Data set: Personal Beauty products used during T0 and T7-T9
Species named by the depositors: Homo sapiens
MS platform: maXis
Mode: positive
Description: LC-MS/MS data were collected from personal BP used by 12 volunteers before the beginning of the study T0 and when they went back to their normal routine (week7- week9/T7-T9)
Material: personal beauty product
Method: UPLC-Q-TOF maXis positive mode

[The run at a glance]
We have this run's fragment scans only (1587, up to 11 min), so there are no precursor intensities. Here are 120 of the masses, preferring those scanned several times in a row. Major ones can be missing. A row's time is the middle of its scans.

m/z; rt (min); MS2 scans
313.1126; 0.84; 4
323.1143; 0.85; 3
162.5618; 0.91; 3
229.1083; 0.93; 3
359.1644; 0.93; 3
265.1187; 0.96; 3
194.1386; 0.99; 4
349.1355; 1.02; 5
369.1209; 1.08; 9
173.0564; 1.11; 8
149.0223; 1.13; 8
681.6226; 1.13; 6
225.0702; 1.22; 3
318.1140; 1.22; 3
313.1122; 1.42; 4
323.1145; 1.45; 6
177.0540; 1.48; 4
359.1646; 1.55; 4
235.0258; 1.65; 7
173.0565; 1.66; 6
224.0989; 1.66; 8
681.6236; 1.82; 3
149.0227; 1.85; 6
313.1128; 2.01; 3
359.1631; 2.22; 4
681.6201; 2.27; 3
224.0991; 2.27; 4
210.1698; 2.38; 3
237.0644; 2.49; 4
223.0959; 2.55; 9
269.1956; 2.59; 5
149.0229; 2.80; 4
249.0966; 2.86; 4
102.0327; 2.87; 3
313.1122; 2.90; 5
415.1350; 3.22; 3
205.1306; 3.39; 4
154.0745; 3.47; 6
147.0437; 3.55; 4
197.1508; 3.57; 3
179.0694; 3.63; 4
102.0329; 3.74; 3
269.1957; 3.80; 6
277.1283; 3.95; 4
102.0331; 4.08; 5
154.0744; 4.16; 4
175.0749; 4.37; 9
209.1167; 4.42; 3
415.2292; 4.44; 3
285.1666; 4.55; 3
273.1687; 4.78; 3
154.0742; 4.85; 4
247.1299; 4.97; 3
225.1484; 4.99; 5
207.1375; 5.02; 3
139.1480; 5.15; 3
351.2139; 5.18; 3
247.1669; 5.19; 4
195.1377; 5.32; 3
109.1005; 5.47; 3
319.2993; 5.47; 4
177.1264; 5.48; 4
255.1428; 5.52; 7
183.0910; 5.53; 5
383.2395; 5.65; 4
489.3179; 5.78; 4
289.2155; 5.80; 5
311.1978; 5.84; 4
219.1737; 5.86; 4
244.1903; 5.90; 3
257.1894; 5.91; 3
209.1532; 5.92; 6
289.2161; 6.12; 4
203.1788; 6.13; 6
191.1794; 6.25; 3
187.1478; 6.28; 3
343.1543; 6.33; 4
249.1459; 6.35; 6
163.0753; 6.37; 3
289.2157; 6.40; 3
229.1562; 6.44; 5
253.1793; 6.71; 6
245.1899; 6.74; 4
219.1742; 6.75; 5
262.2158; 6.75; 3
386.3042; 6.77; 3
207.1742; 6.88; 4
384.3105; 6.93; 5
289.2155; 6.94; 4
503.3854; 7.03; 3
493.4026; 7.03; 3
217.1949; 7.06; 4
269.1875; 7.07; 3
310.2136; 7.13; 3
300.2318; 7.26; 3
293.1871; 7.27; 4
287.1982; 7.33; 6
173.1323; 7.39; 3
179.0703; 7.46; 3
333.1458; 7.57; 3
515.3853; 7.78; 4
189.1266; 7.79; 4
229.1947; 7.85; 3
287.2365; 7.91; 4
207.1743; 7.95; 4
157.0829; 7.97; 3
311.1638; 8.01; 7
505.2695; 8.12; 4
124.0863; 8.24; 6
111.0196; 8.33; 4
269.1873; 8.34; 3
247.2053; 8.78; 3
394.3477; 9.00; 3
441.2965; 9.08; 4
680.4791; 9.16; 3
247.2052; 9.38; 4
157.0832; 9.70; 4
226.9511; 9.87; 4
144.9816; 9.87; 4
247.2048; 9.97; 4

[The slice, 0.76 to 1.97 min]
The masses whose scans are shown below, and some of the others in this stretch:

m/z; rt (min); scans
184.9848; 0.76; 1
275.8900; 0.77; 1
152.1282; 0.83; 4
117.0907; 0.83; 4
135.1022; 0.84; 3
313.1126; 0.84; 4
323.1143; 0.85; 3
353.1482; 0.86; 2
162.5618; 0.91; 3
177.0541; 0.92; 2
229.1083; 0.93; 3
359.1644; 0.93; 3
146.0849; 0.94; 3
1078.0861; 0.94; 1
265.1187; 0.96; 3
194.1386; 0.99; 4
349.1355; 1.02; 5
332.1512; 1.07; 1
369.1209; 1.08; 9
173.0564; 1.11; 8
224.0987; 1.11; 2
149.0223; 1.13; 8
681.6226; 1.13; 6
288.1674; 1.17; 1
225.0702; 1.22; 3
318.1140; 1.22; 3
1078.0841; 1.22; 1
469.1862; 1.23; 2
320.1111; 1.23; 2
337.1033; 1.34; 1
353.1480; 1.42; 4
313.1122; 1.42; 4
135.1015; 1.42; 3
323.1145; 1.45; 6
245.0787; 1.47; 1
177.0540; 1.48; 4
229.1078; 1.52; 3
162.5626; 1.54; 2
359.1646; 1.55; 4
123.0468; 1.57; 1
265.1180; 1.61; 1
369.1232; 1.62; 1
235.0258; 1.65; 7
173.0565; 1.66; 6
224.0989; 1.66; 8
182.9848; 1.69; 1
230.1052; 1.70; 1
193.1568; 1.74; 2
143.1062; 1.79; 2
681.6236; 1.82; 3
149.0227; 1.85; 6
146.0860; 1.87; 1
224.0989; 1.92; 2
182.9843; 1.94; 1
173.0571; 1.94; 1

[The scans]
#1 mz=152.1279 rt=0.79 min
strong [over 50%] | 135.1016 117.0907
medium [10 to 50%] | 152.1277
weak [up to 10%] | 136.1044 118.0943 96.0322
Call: C6H18NO3+; most likely C6H14O3 as [M+NH4]+. No structure assigned. Likely class: Organooxygen compounds.
Peak assignments:
  152.1277 precursor
  135.1016 C6H15O3+ (loss of NH3)
  117.0907 C6H13O2+ (loss of H2O + NH3)
Structure candidates for C6H14O3 [M+NH4]+, most likely first:
  2-(2-Ethoxyethoxy)ethanol, CCOCCOCCO 27%
  1,1'-oxydi-2-propanol, CC(O)COCC(C)O 6%
  3-(3-hydroxypropoxy)propan-1-ol, OCCCOCCCO 5%
  none of these 62%

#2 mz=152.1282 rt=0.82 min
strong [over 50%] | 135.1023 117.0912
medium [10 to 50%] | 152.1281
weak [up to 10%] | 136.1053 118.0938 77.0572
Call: C6H18NO3+; most likely C6H14O3 as [M+NH4]+. No structure assigned. Likely class: Organooxygen compounds.
Peak assignments:
  152.1281 precursor
  135.1023 C6H15O3+ (loss of NH3)
  117.0912 C6H13O2+ (loss of H2O + NH3)
Structure candidates for C6H14O3 [M+NH4]+, most likely first:
  1,1'-oxydi-2-propanol, CC(O)COCC(C)O 17%
  poly(propylene glycol) macromolecule, CC(O)COC(C)CO 12%
  3-(3-hydroxypropoxy)propan-1-ol, OCCCOCCCO 7%
  none of these 64%

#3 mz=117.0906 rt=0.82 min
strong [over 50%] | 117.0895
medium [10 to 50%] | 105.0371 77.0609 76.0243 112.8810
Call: Ion formula probably C6H13O2+. This scan alone may not settle the call.

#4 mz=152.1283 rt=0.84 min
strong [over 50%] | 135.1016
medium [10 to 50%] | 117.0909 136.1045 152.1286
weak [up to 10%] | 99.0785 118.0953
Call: C6H18NO3+; most likely C6H14O3 as [M+NH4]+. No structure assigned. Likely class: Organooxygen compounds.
Peak assignments:
  152.1286 precursor
  135.1016 C6H15O3+ (loss of NH3)
  117.0909 C6H13O2+ (loss of H2O + NH3)
Structure candidates for C6H14O3 [M+NH4]+, most likely first:
  1,1'-oxydi-2-propanol, CC(O)COCC(C)O 17%
  poly(propylene glycol) macromolecule, CC(O)COC(C)CO 12%
  3-(3-hydroxypropoxy)propan-1-ol, OCCCOCCCO 7%
  none of these 64%

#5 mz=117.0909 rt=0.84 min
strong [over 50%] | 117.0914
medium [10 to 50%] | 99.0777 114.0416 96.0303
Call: C6H13O2+; most likely C6H12O2 as [M+H]+. No structure assigned.

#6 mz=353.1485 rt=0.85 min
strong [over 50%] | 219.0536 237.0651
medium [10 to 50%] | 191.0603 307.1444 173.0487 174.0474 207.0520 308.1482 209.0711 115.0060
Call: Ion formula probably C20H21N2O4+.
Peak assignments:
  307.1444 C19H19N2O2+ (loss of CH2O2)
  237.0651 C14H9N2O2+ (loss of C6H12O2)
  209.0711 C13H9N2O+ (loss of C7H12O3)
  191.0603 C13H7N2+ (loss of C7H14O4)

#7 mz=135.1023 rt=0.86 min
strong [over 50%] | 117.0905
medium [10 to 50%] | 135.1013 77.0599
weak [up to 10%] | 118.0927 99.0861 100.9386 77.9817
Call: C6H15O3+; most likely C6H14O3 as [M+H]+. No structure assigned.
Peak assignments:
  135.1013 precursor
  117.0905 C6H13O2+ (loss of H2O)
  77.0599 C3H9O2+ (loss of C3H6O)
Structure candidates for C6H14O3 [M+H]+, most likely first:
  3-methylpentane-1,2,4-triol, CC(O)C(C)C(O)CO 7%
  1,1'-oxydi-2-propanol, CC(O)COCC(C)O 6%
  none of these 87%

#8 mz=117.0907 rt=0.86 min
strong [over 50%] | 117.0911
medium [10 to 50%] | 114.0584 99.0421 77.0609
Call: Ion formula probably C6H13O2+. This scan alone may not settle the call.

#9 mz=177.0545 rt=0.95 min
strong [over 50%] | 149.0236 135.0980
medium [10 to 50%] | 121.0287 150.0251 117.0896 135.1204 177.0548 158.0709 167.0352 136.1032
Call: C10H9O3+; most likely C10H8O3 as [M+H]+. No structure assigned. Some main peaks are unassigned, so the spectrum may be mixed.

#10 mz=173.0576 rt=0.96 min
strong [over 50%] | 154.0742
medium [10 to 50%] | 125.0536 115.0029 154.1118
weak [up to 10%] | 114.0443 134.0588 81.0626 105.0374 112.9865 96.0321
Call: Mass differences fit CH4S to 125.0536. Fragments with one fitting formula: 115.0029 C4H3O4+. Formula: undetermined. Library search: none.

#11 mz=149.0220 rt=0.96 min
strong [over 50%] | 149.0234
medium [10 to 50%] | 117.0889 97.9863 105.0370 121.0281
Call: Ion formula probably C8H5O3+. Possibly formed in the source.

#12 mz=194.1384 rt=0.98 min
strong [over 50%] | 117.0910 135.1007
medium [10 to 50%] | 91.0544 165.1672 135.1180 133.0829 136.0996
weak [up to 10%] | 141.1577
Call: Ion formula probably C8H20NO4+. This scan alone may not settle the call.
Peak assignments:
  135.1007 C6H15O3+ (loss of C2H5NO)
  117.0910 C6H13O2+ (loss of C2H7NO2)
  91.0544 C7H7+

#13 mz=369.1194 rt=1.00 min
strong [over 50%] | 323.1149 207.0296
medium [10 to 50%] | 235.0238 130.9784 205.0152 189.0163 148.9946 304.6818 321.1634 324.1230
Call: Mass differences fit CH2O2 to 323.1149. Formula: undetermined. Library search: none.

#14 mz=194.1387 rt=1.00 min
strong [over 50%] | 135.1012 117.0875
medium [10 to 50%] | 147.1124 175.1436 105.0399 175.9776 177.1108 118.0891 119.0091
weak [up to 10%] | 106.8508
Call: Ion formula probably C8H20NO4+. Some main peaks are unassigned, so the spectrum may be mixed.

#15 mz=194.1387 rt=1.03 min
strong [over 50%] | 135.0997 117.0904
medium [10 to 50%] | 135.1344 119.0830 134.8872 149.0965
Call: Ion formula probably C8H20NO4+. This scan alone may not settle the call. Some main peaks are unassigned, so the spectrum may be mixed.

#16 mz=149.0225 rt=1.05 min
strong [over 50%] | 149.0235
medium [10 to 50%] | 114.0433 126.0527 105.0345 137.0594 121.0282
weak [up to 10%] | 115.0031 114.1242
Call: Mass differences fit CO to 121.0282. Formula: undetermined. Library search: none.

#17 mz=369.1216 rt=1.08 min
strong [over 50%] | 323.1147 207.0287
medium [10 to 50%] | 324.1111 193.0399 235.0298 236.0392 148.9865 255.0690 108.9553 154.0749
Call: Mass differences fit CH2O2 to 323.1147. Formula candidates: C17H22ClN2O5+, score 0.25. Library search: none.

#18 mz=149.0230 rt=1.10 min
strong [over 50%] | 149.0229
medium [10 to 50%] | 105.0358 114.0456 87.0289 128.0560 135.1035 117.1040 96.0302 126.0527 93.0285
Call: Ion formula probably C8H5O3+. The call may need more than this one scan.

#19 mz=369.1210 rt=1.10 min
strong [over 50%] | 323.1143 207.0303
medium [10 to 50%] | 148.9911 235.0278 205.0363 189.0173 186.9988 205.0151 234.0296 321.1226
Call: Mass differences fit CH2O2 to 323.1143. Formula: undetermined. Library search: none.

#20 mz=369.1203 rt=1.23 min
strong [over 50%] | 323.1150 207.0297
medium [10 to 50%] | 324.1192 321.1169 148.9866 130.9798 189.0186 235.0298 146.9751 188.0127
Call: Mass differences fit CH2O2 to 323.1150, CH4S to 321.1169. Formula: undetermined. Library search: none.

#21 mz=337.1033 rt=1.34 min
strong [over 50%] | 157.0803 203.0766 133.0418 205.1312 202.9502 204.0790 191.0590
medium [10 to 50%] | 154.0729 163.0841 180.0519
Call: Ion formula probably C18H18NaO5+. Another ion of the same compound would help confirm this. Some main peaks are unassigned, so the spectrum may be mixed.

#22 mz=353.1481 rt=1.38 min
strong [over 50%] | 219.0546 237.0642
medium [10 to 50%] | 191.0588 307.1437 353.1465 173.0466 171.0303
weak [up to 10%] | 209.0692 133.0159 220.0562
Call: Ion formula probably C20H21N2O4+. This scan alone may not settle the call.
Peak assignments:
  353.1465 precursor
  307.1437 C19H19N2O2+ (loss of CH2O2)
  237.0642 C14H9N2O2+ (loss of C6H12O2)
  209.0692 C13H9N2O+ (loss of C7H12O3)
  191.0588 C13H7N2+ (loss of C7H14O4)

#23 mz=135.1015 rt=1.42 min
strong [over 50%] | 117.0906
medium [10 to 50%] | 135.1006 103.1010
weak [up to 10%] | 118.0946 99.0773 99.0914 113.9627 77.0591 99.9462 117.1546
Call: Tentatively 2-(2-Ethoxyethoxy)ethanol, CCOCCOCCO (C6H14O3, [M+H]+). This scan alone may not settle the call.
Peak assignments:
  135.1006 precursor
  117.0906 C6H13O2+ (loss of H2O)
  77.0591 C3H9O2+ (loss of C3H6O)
Structure candidates for C6H14O3 [M+H]+, most likely first:
  2-(2-Ethoxyethoxy)ethanol, CCOCCOCCO 58%
  none of these 42%

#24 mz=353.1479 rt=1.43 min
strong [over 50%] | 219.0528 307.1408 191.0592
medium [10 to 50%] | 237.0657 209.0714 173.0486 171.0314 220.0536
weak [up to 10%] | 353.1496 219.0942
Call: Ion formula probably C20H21N2O4+.
Peak assignments:
  353.1496 precursor
  237.0657 C14H9N2O2+ (loss of C6H12O2)
  209.0714 C13H9N2O+ (loss of C7H12O3)
  191.0592 C13H7N2+ (loss of C7H14O4)

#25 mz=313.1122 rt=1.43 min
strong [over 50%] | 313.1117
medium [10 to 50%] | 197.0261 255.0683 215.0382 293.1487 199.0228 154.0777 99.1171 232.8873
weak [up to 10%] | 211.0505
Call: Fragments with one fitting formula: 99.1171 C7H15+. Formula: undetermined. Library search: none.

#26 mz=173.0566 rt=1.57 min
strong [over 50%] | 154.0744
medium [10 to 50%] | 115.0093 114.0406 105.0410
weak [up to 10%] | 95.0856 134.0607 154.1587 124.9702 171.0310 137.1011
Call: Formula: undetermined. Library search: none.

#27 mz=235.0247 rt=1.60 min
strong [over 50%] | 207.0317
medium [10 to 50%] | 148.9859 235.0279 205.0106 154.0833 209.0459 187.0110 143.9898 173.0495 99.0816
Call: Formula: undetermined. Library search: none.

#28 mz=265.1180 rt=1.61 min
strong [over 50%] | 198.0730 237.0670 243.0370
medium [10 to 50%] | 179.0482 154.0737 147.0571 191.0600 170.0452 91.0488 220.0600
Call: Mass differences fit C2H7N to 220.0600. Formula: undetermined. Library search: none.

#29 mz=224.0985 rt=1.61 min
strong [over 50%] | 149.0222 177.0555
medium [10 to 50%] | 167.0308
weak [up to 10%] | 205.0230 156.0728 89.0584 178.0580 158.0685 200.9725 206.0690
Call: Fragments with one fitting formula: 89.0584 C4H9O2+. Formula: undetermined. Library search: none.

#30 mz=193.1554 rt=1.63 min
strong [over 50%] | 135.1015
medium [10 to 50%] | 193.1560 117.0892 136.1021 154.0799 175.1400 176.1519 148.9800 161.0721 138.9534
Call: Ion formula probably C8H21N2O3+. Another ion of the same compound would help confirm this. Some main peaks are unassigned, so the spectrum may be mixed.

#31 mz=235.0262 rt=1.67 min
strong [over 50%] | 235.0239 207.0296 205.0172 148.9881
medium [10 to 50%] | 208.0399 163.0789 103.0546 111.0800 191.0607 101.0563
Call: Mass differences fit CO to 207.0296. Fragments with one fitting formula: 103.0546 C8H7+. Formula: undetermined. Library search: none.

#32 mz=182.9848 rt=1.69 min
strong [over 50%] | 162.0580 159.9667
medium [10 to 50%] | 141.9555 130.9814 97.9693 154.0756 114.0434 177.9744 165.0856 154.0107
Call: Likely inorganic or metal-containing ion. This scan alone may not settle the call.

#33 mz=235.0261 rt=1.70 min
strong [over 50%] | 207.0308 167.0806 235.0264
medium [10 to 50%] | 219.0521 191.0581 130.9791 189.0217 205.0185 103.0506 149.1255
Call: Mass differences fit CO to 207.0308, CH2O2 to 189.0217. Formula: undetermined. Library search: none.

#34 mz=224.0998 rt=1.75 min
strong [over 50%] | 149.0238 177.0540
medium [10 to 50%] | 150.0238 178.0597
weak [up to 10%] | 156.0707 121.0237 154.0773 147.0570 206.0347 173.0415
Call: Formula: undetermined. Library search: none.

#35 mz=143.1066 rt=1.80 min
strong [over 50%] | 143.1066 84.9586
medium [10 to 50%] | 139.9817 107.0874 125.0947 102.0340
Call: C8H15O2+; most likely C8H14O2 as [M+H]+. No structure assigned.

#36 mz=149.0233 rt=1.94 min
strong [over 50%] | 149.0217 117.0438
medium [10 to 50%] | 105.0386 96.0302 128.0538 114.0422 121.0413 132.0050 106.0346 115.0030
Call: Ion formula probably C8H5O3+. The call may need more than this one scan. Some main peaks are unassigned, so the spectrum may be mixed.

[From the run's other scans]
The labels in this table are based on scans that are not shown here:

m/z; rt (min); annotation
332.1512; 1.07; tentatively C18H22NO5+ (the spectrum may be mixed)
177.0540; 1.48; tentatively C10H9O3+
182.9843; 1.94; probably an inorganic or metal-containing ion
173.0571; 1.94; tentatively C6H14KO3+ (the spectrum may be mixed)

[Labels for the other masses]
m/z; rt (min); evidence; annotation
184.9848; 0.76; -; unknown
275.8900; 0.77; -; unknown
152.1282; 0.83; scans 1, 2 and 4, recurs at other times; probably C6H14O3 [M+NH4]+ (perhaps background, or a peak's tail)
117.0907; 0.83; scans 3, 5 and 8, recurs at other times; probably C6H12O2 [M+H]+ (perhaps background, or a peak's tail)
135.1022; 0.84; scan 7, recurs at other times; probably C6H14O3 [M+H]+ (perhaps background, or a peak's tail)
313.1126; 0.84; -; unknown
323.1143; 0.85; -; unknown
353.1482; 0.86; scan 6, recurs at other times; tentatively C20H21N2O4+ (perhaps background, or a peak's tail)
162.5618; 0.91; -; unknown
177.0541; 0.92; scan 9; probably C10H8O3 [M+H]+ (the spectrum may be mixed)
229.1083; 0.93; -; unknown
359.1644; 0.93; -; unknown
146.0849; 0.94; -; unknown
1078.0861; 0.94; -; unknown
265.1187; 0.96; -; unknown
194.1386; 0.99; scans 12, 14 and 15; tentatively C8H20NO4+
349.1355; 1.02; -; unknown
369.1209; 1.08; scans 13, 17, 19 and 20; unknown
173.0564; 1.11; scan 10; unknown
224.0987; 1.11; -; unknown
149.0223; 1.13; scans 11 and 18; tentatively C8H5O3+
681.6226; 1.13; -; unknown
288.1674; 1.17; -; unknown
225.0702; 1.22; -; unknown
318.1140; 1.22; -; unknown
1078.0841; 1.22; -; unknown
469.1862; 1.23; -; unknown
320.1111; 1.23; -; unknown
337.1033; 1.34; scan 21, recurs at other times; tentatively C18H18NaO5+ (the spectrum may be mixed) (perhaps background, or a peak's tail)
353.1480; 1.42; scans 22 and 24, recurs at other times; tentatively C20H21N2O4+ (perhaps background, or a peak's tail)
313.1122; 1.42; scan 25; unknown
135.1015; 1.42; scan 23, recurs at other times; tentatively 2-(2-Ethoxyethoxy)ethanol, C6H14O3 [M+H]+, usually a lab contaminant (perhaps background, or a peak's tail)
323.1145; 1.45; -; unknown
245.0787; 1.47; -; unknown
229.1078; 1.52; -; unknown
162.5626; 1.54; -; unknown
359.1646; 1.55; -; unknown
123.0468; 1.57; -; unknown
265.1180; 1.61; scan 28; unknown
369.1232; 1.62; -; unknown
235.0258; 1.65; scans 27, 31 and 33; unknown
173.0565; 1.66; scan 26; unknown
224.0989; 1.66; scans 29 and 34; unknown
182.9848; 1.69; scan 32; probably an inorganic or metal-containing ion
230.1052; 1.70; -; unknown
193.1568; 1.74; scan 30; tentatively C8H21N2O3+ (the spectrum may be mixed)
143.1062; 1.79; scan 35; probably C8H14O2 [M+H]+
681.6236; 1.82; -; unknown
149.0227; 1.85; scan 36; tentatively C8H5O3+ (the spectrum may be mixed)
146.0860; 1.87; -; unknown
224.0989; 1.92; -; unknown